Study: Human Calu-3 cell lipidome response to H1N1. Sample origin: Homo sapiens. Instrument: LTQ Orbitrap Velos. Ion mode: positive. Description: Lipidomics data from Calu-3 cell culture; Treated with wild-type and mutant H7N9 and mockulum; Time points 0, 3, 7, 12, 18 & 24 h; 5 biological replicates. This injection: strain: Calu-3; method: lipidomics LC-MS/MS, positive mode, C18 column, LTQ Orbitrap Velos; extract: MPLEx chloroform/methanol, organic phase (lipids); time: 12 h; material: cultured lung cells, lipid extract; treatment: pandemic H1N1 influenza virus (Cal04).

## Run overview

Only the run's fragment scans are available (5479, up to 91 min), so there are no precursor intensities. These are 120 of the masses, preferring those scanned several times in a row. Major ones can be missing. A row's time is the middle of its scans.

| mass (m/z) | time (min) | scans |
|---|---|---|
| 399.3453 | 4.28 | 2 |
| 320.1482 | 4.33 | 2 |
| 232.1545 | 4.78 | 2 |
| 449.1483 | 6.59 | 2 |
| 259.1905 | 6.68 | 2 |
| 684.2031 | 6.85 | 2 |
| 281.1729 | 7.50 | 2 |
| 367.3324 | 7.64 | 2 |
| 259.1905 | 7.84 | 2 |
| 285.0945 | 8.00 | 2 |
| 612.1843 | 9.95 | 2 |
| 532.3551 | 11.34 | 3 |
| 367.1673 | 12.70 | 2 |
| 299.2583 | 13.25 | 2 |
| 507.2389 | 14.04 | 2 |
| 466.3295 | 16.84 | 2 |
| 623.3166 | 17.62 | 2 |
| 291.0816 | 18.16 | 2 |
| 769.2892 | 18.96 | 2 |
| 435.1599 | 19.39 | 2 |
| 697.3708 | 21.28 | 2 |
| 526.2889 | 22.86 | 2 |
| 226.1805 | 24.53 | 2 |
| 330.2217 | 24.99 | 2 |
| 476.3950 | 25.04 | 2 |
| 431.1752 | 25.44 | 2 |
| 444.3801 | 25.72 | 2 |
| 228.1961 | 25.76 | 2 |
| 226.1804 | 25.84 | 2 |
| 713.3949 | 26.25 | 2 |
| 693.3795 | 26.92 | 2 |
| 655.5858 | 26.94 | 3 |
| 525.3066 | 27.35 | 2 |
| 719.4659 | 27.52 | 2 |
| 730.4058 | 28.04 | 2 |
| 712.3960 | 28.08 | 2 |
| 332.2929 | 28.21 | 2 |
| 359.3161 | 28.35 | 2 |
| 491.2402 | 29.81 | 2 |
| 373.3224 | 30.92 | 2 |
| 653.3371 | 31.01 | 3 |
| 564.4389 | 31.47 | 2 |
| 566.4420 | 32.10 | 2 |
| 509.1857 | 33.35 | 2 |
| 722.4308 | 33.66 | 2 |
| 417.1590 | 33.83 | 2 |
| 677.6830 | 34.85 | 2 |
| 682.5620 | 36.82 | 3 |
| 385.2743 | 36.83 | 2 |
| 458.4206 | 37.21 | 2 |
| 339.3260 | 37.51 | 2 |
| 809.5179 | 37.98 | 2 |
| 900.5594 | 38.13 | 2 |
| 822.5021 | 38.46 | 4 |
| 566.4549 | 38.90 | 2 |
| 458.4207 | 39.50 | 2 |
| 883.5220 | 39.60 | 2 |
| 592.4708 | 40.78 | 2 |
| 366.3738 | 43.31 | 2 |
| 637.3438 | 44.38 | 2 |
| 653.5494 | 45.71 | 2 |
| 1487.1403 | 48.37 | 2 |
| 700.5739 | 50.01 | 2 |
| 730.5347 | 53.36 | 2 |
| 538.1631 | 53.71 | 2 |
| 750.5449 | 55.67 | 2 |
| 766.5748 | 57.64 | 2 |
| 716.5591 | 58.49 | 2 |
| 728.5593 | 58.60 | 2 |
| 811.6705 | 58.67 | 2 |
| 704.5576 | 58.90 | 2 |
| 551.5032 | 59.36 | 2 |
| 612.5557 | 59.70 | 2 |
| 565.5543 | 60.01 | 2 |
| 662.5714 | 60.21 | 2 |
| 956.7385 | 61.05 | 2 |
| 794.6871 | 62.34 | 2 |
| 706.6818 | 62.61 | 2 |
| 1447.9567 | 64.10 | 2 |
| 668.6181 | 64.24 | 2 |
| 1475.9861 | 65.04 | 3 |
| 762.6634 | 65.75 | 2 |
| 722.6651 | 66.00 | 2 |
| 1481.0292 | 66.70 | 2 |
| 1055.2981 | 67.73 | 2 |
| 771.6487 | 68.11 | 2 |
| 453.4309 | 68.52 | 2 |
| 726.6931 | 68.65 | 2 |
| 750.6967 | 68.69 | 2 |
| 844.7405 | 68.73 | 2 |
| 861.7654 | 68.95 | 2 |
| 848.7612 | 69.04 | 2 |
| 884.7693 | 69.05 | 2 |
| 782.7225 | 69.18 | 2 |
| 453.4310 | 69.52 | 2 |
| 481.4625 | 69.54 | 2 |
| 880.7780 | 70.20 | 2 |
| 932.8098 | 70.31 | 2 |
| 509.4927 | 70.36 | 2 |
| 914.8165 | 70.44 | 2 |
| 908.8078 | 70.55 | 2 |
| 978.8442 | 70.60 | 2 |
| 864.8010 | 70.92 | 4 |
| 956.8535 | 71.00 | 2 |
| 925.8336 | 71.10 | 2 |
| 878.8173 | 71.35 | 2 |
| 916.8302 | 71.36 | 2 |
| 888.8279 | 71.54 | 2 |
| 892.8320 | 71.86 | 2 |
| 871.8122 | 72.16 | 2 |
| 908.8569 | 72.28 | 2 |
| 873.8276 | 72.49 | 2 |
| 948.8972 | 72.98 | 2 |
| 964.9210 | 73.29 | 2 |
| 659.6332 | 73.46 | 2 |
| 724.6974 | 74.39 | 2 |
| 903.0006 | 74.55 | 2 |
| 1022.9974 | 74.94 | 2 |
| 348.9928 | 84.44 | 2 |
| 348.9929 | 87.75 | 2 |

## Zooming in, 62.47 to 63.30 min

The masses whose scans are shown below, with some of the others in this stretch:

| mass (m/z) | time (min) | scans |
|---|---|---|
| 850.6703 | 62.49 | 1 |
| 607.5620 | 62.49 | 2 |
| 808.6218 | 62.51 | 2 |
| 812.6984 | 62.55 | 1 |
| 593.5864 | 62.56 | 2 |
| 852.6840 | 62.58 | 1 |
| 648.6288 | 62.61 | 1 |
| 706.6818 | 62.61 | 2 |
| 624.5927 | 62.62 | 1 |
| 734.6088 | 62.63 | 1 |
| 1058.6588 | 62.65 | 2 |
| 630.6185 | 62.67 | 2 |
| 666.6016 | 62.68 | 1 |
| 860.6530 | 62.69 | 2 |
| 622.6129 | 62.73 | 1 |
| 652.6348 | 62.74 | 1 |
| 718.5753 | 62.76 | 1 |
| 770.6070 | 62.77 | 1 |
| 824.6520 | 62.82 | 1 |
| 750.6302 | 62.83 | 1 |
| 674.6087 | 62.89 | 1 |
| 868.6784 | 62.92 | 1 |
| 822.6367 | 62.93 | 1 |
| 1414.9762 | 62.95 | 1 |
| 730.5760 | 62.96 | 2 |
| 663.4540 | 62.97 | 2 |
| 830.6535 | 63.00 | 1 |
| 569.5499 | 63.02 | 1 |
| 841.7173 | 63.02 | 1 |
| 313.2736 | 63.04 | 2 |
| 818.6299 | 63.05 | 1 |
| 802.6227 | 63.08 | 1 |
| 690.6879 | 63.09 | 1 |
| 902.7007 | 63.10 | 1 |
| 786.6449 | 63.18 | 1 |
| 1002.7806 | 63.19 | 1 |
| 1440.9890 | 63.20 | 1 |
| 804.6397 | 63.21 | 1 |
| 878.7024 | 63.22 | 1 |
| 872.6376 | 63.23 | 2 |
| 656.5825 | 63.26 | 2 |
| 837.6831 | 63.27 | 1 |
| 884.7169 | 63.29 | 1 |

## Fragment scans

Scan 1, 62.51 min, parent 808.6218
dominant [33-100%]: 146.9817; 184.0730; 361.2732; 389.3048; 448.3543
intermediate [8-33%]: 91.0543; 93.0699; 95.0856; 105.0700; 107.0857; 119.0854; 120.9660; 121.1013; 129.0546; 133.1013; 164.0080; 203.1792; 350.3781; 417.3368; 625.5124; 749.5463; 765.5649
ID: The ion is C47H87NO7P+. Class: Glycerophospholipids.
Peaks: 91.0543 = C7H7+; 93.0699 = C7H9+; 95.0856 = C7H11+; 105.0700 = C8H9+; 107.0857 = C8H11+; 119.0854 = C9H11+; 121.1013 = C9H13+; 129.0546 = C6H9O3+; 133.1013 = C10H13+; 184.0730 = C5H15NO4P+; 203.1792 = C15H23+; 350.3781 = C24H48N+; 361.2732 = C23H37O3+; 389.3048 = C25H41O3+; 417.3368 = C27H45O3+; 448.3543 = C24H51NO4P+; 749.5463 = C44H78O7P+ (C3H9N lost); 765.5649 = C44H80NO7P+•

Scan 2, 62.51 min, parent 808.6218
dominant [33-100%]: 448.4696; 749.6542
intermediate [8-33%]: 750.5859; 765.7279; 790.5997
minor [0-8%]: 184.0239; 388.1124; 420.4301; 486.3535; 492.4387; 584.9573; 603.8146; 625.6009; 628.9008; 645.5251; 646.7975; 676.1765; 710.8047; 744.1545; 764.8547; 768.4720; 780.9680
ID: Tentative composition C47H87NO7P+. A better scan would help confirm this.

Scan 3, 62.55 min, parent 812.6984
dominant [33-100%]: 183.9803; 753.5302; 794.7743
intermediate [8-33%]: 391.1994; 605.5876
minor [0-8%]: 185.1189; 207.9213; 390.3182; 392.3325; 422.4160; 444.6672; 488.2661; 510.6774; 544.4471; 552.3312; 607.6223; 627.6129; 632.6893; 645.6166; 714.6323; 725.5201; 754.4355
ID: Tentative composition C48H94NO8+. Some main peaks are unassigned, so the spectrum may be mixed.

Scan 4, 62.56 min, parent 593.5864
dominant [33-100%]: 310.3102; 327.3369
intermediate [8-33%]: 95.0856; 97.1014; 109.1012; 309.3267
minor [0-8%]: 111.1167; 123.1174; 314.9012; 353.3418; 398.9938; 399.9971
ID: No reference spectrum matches. No confident formula. Fragments with one fitting formula: 109.1012 C8H13+, 97.1014 C7H13+, 95.0856 C7H11+.

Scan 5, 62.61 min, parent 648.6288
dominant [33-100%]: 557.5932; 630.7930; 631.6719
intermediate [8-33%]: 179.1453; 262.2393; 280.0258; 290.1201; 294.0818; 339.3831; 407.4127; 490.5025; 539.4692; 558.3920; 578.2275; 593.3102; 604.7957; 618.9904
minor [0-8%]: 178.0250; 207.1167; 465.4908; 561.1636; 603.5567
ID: Tentative composition C42H82NO3+. A better scan would help confirm this. Some main peaks are unassigned, so the spectrum may be mixed.

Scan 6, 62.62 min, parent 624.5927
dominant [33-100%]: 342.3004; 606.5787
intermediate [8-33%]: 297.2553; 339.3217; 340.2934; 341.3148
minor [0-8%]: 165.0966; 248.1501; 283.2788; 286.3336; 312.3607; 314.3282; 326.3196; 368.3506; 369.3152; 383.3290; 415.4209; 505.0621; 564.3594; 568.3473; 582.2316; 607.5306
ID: Ion C39H78NO4+, likely [M+H]+ of C39H77NO4; structure open.
Peaks: 342.3004 = C20H40NO3+; 606.5787 = C39H76NO3+ (H2O lost)

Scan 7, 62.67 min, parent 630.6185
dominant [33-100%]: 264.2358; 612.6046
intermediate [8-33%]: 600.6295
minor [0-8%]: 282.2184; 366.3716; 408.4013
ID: Tentative composition C42H80NO2+.
Peaks: 612.6046 = C42H78NO+ (H2O lost)

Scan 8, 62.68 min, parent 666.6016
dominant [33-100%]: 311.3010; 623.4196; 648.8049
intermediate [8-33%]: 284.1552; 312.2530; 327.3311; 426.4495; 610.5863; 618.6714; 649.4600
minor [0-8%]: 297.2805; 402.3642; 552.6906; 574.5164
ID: Tentative composition C41H80NO5+. Some main peaks are unassigned, so the spectrum may be mixed.

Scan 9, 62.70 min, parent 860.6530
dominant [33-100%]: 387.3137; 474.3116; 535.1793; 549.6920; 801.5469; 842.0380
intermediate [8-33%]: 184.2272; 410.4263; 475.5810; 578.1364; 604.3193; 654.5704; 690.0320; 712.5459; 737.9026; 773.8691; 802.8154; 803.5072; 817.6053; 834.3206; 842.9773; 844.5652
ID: Tentative composition C51H91NO7P+.

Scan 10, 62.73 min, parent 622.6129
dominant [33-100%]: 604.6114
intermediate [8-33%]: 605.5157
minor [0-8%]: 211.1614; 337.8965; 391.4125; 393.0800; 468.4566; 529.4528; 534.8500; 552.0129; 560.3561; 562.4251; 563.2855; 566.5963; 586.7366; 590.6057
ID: Tentative composition C40H80NO3+.

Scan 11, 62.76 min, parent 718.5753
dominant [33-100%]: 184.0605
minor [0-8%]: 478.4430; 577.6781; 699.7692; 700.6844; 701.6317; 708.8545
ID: Tentative composition C40H81NO7P+.
Peaks: 184.0605 = C8H10NO4+

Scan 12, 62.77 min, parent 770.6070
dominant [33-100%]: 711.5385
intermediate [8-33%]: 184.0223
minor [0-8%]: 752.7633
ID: Tentative composition C44H85NO7P+.

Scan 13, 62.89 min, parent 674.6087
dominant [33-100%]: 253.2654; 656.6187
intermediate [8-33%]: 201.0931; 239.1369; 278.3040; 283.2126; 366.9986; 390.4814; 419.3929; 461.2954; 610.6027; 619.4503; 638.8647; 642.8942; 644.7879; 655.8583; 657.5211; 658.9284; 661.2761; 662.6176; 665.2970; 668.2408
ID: Tentative composition C43H80NO4+. This ion alone may not settle the call.

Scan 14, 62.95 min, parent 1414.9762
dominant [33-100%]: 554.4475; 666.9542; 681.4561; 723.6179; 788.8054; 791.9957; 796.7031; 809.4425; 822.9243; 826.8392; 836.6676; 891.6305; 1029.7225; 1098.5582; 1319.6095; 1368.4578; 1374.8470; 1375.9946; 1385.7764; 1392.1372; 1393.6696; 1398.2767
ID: Tentative composition C77H142NO17P2+. Some main peaks are unassigned, so the spectrum may be mixed.

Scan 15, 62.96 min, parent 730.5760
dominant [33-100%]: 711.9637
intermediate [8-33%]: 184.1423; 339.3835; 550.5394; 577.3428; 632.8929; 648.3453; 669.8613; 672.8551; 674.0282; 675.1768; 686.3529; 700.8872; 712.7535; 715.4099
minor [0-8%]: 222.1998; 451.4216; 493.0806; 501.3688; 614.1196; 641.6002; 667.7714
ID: The ion is C41H81NO7P+. A better scan would help confirm this.

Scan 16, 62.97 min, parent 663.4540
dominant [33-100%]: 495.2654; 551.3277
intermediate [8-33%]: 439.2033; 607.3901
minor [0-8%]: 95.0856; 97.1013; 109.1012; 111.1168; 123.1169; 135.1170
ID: Likely Tris(2,4-di-tert-butylphenyl)phosphate, CC(C)(C)c1ccc(OP(=O)(Oc2ccc(C(C)(C)C)cc2C(C)(C)C)Oc2ccc(C(C)(C)C)cc2C(C)(C)C)c(C(C)(C)C)c1 (C42H63O4P, [M+H]+). Class: Organic phosphoric acids and derivatives.
Peaks: 95.0856 = C7H11+; 109.1012 = C8H13+; 439.2033 = C26H32O4P+; 495.2654 = C30H40O4P+ (C12H24 lost); 551.3277 = C34H48O4P+ (C8H16 lost); 607.3901 = C38H56O4P+ (C4H8 lost)
Candidates for C42H63O4P [M+H]+, with the chance of each: Tris(2,4-di-tert-butylphenyl)phosphate, CC(C)(C)c1ccc(OP(=O)(Oc2ccc(C(C)(C)C)cc2C(C)(C)C)Oc2ccc(C(C)(C)C)cc2C(C)(C)C)c(C(C)(C)C)c1 80%; tris(3,5-ditert-butylphenyl) phosphate, CC(C)(C)c1cc(OP(=O)(Oc2cc(C(C)(C)C)cc(C(C)(C)C)c2)Oc2cc(C(C)(C)C)cc(C(C)(C)C)c2)cc(C(C)(C)C)c1 4%; something else 16%

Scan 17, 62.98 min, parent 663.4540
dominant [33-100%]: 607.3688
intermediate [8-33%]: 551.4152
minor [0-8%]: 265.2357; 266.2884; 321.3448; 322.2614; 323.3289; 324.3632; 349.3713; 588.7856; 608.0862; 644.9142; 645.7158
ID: The ion is C42H64O4P+. A better scan would help confirm this.

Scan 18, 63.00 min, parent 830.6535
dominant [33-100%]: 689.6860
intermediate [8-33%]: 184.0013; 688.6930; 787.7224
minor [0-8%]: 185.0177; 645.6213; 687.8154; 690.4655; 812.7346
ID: Tentative composition C47H91NO8P+. The selected precursor is its M+2 isotope peak.

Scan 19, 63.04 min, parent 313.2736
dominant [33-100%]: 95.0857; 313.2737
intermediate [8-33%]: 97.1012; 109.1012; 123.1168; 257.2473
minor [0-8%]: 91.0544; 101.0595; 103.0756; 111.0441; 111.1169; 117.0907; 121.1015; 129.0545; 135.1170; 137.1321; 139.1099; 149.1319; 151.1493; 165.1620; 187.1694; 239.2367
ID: Probably MG 16:0, C19H38O4, as [M+H-H2O]+.
Peaks: 91.0544 = C7H7+; 95.0857 = C7H11+; 97.1012 = C7H13+; 101.0595 = C5H9O2+; 103.0756 = C5H11O2+; 109.1012 = C8H13+; 111.0441 = C6H7O2+; 111.1169 = C8H15+; 117.0907 = C6H13O2+ (C13H24O lost); 121.1015 = C9H13+; 123.1168 = C9H15+ (C10H22O3 lost); 129.0545 = C6H9O3+ (C13H28 lost); 135.1170 = C10H15+; 137.1321 = C10H17+ (C9H20O3 lost); 149.1319 = C11H17+; 187.1694 = C11H23O2+ (C8H14O lost); 239.2367 = C16H31O+ (C3H6O2 lost); 257.2473 = C16H33O2+ (C3H4O lost); 313.2737 = C19H37O3+ precursor

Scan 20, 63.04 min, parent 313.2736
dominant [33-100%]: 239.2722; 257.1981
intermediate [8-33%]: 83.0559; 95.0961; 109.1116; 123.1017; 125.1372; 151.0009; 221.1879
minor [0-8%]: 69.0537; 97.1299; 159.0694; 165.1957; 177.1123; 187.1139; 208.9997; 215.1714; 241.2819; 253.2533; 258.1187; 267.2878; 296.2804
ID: Tentative composition C19H37O3+.

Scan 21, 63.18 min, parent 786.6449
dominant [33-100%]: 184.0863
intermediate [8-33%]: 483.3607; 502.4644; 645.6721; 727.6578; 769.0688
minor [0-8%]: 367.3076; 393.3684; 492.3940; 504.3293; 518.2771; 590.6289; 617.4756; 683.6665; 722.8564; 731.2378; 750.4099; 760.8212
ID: A weak lead: SM 39:3;O2, C44H85N2O6P, [M+NH4]+. A better scan would help confirm this.
Peaks: 184.0863 = C11H10N3+; 483.3607 = C28H52O4P+; 492.3940 = C25H55N3O4P+; 502.4644 = C33H60NO2+

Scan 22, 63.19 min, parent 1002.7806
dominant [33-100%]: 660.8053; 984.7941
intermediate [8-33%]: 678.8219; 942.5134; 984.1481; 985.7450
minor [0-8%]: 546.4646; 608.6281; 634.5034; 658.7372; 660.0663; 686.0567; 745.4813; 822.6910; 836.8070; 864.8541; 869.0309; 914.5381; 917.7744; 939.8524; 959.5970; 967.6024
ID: Tentative composition C56H108NO13+. A better scan would help confirm this.

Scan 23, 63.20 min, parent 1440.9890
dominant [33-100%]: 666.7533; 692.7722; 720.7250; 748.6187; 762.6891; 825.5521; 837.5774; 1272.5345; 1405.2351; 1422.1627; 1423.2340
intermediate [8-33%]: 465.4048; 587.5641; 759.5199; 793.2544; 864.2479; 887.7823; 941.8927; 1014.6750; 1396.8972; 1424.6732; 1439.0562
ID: Tentative composition C79H144NO17P2+. A better scan would help confirm this. Some main peaks are unassigned, so the spectrum may be mixed.

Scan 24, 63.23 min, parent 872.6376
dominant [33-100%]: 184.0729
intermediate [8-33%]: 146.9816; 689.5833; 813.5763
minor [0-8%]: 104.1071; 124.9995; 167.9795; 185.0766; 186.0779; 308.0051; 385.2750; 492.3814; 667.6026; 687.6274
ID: Ion C48H91NO10P+, likely [M+H]+ of C48H90NO10P; structure open. Class: Glycerophospholipids.
Peaks: 184.0729 = C5H15NO4P+; 687.6274 = C45H83O4+ (C3H8NO6P lost)

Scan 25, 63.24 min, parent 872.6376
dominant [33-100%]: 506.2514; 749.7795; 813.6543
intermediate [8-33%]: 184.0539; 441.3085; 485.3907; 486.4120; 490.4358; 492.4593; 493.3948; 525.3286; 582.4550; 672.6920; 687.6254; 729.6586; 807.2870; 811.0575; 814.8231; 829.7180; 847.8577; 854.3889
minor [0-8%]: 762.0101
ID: Tentative composition C48H91NO10P+. A better scan would help confirm this.

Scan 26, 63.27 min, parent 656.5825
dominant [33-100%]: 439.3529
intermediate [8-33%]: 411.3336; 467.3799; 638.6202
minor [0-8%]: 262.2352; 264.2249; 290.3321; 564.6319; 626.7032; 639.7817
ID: The ion is C39H78NO6+. A better scan would help confirm this. Some main peaks are unassigned, so the spectrum may be mixed.

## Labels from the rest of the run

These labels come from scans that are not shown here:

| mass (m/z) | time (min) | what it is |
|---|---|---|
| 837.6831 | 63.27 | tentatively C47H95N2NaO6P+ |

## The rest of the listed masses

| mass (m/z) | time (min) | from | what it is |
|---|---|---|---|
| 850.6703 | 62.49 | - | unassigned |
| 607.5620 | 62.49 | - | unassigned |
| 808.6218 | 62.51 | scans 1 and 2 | C47H87NO7P+ |
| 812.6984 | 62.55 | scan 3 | tentatively C48H94NO8+ (the spectrum may be mixed) |
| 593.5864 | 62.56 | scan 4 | unassigned |
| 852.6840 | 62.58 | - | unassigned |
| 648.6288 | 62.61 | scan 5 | tentatively C42H82NO3+ (the spectrum may be mixed) |
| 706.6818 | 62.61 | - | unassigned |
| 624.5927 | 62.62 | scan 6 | probably C39H77NO4 [M+H]+ |
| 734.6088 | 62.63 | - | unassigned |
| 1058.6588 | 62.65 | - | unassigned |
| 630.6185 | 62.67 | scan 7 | tentatively C42H80NO2+ |
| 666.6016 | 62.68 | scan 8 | tentatively C41H80NO5+ (the spectrum may be mixed) |
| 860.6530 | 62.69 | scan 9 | tentatively C51H91NO7P+ |
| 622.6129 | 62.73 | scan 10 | tentatively C40H80NO3+ |
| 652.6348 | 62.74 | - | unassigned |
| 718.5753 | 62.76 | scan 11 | tentatively C40H81NO7P+ |
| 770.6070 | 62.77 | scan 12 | tentatively C44H85NO7P+ |
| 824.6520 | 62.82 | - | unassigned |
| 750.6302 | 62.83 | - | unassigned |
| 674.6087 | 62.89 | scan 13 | tentatively C43H80NO4+ |
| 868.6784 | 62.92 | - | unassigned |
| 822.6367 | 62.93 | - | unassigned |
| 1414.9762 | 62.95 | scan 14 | tentatively C77H142NO17P2+ (the spectrum may be mixed) |
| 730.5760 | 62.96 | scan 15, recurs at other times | probably C41H81NO7P+ (perhaps background, or a peak's tail) |
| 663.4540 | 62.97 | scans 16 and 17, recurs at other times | likely Tris(2,4-di-tert-butylphenyl)phosphate, C42H63O4P [M+H]+, usually a lab contaminant (perhaps background, or a peak's tail) |
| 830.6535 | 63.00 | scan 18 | perhaps an isotope peak of C47H91NO8P+ |
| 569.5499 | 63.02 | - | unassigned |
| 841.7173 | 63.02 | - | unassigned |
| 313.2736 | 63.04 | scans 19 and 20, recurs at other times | likely MG 16:0, C19H38O4 [M+H-H2O]+ (perhaps background, or a peak's tail) |
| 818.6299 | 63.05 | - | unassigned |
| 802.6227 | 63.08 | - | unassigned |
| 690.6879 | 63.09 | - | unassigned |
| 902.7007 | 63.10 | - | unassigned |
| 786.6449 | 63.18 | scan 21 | tentatively SM 39:3;O2, C44H85N2O6P [M+NH4]+ |
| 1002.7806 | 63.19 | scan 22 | tentatively C56H108NO13+ |
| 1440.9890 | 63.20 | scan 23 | tentatively C79H144NO17P2+ (the spectrum may be mixed) |
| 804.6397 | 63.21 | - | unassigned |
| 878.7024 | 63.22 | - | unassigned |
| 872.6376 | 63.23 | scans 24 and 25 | probably C48H90NO10P [M+H]+ |
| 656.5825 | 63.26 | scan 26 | probably C39H78NO6+ (the spectrum may be mixed) |
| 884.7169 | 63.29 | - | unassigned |